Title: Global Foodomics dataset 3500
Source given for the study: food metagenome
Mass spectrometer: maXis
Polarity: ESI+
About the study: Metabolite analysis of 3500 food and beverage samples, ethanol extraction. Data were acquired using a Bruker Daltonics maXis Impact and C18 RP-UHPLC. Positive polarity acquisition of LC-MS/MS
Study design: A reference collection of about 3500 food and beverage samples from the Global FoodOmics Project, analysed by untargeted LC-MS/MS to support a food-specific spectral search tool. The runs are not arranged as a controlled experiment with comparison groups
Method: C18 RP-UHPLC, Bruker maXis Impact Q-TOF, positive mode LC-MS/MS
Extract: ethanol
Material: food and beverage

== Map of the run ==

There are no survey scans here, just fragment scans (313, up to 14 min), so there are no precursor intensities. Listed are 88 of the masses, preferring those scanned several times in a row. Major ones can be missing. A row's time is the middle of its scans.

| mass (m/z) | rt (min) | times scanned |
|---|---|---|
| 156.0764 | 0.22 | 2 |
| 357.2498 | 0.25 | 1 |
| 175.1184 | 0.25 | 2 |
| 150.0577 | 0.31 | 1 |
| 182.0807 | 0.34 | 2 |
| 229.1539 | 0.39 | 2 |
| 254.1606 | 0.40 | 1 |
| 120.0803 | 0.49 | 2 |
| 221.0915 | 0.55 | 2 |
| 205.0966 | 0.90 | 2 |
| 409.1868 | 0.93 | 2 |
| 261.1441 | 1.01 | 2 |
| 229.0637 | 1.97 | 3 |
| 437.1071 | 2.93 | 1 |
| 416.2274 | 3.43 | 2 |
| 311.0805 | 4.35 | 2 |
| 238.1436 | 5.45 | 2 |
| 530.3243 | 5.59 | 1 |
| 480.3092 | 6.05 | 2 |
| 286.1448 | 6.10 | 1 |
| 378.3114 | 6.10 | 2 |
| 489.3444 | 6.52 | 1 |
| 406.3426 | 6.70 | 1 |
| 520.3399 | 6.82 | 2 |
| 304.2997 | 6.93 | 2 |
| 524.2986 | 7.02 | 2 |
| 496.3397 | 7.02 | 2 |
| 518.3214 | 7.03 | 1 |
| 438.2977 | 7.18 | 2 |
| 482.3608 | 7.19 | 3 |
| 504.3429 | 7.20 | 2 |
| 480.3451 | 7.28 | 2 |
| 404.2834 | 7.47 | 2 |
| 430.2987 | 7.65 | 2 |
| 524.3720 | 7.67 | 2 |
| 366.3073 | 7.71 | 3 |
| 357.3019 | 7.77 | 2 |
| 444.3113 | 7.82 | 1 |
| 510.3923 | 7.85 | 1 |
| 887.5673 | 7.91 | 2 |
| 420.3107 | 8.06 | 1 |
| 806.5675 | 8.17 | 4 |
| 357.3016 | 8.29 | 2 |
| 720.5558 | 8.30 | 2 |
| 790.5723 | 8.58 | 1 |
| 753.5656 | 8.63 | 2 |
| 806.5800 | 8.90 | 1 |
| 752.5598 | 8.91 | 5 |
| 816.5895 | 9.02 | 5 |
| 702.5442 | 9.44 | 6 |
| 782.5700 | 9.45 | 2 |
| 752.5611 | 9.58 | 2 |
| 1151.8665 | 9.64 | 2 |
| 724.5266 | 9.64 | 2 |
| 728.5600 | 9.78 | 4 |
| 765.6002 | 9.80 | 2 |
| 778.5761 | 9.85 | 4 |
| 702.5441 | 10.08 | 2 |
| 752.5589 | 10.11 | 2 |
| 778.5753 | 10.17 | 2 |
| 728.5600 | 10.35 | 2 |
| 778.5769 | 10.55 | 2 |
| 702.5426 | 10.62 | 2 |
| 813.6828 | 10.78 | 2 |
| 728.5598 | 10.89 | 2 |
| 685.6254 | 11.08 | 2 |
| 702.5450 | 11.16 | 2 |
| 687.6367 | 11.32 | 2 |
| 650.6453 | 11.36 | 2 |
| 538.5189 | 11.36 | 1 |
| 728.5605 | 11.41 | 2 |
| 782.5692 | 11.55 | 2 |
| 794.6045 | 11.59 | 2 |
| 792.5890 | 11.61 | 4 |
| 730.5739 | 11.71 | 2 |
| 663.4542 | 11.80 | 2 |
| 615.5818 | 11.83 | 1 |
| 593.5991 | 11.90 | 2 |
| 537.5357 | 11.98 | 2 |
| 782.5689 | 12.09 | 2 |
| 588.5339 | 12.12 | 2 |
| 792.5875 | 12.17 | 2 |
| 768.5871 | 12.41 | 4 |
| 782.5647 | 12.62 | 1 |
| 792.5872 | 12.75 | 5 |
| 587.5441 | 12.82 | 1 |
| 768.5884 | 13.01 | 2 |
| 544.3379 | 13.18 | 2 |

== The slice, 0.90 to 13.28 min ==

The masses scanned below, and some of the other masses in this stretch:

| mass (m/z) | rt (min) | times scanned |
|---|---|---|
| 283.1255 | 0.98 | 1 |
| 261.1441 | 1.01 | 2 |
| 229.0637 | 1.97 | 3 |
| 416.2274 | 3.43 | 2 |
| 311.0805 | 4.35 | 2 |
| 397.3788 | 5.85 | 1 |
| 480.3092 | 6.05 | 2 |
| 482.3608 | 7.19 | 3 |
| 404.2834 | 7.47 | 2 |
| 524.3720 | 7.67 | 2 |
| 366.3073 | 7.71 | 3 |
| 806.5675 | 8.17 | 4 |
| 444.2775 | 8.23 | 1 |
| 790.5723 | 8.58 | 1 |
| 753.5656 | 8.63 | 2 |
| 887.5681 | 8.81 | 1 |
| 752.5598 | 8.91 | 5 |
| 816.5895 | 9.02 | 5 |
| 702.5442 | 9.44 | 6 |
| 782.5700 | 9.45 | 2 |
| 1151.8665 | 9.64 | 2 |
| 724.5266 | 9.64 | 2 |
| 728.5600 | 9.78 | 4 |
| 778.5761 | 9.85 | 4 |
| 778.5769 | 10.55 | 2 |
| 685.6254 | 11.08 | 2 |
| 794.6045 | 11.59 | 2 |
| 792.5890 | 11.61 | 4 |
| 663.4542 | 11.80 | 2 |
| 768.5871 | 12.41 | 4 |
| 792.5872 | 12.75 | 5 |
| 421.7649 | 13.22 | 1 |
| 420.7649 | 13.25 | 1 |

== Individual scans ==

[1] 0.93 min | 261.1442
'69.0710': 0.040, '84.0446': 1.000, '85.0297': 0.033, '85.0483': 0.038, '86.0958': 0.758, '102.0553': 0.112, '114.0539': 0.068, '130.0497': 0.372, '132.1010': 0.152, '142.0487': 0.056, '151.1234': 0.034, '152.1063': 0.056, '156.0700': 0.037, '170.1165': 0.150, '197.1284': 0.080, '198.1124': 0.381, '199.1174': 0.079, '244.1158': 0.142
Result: [M+H]+, C11H20N2O5, CC(C)CC(NC(=O)CCC(N)C(=O)O)C(=O)O, gamma-Glutamylleucine [level 2] No standard was run, so an isomer is possible. Compound class: Carboxylic acids and derivatives.

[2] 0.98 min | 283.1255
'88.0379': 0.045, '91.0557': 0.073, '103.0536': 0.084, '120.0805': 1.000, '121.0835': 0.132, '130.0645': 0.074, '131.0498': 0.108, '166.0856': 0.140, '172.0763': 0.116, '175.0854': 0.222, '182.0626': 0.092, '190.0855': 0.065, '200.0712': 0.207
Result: Elutes with scan 1, and the two masses fit one molecule, C11H20N2O5, as [M+H]+ there and [M+Na]+ here. [M+Na]+ of C11H20N2O5; probably gamma-Glutamylleucine, CC(C)CC(NC(=O)CCC(N)C(=O)O)C(=O)O or a near isomer. (p = 0.80) Likely class: Carboxylic acids and derivatives. This ion alone may not settle the call.

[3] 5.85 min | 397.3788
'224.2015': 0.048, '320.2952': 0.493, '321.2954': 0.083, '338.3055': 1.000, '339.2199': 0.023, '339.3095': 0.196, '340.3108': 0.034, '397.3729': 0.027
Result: Likely formula C24H49N2O2 ([M]+, ion C24H49N2O2+). (p = 0.85). Likely class: Fatty Acyls.
Ranked candidates for C24H49N2O2 [M]+:
CCCCCCC(O)CC=CCCCCCCCC(=O)NCCC[N+](C)(C)C 0.45
not listed 0.55

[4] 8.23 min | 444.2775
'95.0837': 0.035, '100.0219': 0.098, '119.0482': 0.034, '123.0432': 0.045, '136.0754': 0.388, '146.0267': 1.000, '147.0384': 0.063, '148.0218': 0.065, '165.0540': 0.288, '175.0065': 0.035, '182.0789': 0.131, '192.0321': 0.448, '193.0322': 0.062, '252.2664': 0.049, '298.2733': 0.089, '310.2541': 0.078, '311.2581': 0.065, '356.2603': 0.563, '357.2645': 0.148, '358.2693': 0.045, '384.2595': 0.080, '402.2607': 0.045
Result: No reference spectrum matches. Formula candidates: C23H42NO5S+ 0.64.

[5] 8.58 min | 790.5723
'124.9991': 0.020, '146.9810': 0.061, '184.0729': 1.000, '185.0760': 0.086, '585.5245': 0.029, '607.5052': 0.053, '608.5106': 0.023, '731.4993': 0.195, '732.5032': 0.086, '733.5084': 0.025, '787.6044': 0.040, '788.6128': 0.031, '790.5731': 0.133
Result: Best ion formula, uncertain: C44H82NNaO7P+. (p = 0.74) Likely class: Glycerophospholipids.

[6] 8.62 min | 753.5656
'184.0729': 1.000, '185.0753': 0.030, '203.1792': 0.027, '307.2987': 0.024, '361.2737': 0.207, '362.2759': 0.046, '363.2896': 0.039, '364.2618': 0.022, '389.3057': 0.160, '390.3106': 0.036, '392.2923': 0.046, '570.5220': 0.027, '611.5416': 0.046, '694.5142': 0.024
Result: Best ion formula, uncertain: C43H79NO7P+. The selected precursor is its M+1 isotope peak. (p = 0.69)

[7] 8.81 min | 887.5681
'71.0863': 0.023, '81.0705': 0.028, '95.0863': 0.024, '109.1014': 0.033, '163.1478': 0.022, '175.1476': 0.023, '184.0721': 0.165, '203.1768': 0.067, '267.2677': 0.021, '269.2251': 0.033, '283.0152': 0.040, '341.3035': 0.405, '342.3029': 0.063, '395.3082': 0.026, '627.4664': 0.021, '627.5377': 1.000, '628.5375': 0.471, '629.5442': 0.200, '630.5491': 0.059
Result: Ion formula C47H84O13P+; adduct and structure open.

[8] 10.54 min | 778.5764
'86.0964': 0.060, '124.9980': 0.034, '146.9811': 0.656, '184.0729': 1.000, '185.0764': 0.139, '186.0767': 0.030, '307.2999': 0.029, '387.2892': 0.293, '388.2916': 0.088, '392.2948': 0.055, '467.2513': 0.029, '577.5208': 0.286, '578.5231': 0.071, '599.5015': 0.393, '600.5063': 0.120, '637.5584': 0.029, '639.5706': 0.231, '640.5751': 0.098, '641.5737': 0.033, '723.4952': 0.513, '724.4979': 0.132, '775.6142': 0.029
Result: Likely formula C45H80NO7P ([M+H]+, ion C45H81NO7P+). (p = 0.72)

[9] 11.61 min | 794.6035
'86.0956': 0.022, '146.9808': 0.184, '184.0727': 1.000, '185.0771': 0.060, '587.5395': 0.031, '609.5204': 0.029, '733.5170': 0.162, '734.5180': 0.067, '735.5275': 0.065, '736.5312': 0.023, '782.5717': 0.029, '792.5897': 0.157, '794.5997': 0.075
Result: Best ion formula, uncertain: C46H85NO7P+. (p = 0.63) Likely class: Glycerophospholipids.

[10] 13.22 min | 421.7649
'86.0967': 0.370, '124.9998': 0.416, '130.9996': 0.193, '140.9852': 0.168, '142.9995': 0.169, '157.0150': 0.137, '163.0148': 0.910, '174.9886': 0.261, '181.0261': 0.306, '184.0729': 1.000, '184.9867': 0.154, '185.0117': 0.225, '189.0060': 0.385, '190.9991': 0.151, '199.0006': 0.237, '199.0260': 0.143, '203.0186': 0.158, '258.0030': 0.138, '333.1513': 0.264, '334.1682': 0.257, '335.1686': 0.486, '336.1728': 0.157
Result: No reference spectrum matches. No confident formula. By mass alone: 86.0967 C5H12N+.

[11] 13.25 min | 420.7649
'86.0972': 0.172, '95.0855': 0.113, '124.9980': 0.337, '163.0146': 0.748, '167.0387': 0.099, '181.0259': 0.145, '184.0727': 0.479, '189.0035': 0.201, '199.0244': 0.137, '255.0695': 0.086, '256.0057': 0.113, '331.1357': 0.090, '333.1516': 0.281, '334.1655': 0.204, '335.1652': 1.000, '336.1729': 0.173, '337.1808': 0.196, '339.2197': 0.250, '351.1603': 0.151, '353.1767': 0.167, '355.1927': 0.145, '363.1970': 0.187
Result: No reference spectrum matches. No confident formula. By mass alone: 95.0855 C7H11+.

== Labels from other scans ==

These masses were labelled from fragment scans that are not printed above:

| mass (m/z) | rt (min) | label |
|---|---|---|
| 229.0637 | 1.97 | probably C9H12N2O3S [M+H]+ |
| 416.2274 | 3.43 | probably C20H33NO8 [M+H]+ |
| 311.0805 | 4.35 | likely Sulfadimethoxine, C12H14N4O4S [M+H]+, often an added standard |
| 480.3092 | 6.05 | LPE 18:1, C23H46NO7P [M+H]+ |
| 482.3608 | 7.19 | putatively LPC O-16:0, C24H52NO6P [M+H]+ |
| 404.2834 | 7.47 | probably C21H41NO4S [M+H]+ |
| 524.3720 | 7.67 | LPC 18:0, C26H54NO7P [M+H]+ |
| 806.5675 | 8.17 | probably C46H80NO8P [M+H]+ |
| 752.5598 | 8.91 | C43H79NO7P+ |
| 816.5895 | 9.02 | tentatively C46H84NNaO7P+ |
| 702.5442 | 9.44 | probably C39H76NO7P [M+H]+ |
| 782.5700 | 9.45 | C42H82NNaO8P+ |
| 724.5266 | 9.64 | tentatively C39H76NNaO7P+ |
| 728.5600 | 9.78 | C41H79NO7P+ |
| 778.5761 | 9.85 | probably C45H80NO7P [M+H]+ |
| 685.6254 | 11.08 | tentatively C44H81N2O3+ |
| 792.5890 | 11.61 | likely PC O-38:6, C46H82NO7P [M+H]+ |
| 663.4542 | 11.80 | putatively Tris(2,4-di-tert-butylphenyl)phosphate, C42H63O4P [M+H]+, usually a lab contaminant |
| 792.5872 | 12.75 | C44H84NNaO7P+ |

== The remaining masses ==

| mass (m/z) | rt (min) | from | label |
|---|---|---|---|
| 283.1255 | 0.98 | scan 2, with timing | probably [M+Na]+ of the molecule that gives 261.1441 (putatively gamma-Glutamylleucine or an isomer) |
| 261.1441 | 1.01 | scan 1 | putatively gamma-Glutamylleucine or an isomer, C11H20N2O5 [M+H]+ |
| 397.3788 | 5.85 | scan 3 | probably C24H49N2O2 [M]+ |
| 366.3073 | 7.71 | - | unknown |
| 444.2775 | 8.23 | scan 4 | unknown |
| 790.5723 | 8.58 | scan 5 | tentatively C44H82NNaO7P+ |
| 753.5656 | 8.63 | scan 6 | perhaps an isotope peak of C43H79NO7P+ |
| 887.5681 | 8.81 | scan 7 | probably C47H84O13P+ |
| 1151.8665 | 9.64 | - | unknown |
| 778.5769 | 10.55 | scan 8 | probably C45H80NO7P [M+H]+ |
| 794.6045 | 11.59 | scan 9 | tentatively C46H85NO7P+ |
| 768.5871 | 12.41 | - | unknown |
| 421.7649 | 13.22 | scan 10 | unknown |
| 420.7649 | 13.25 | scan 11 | unknown |

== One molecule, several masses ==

- At 1.01 min, 2 masses probably come from one molecule, putatively gamma-Glutamylleucine or an isomer (C11H20N2O5): 261.1441 [M+H]+ and 283.1255 [M+Na]+.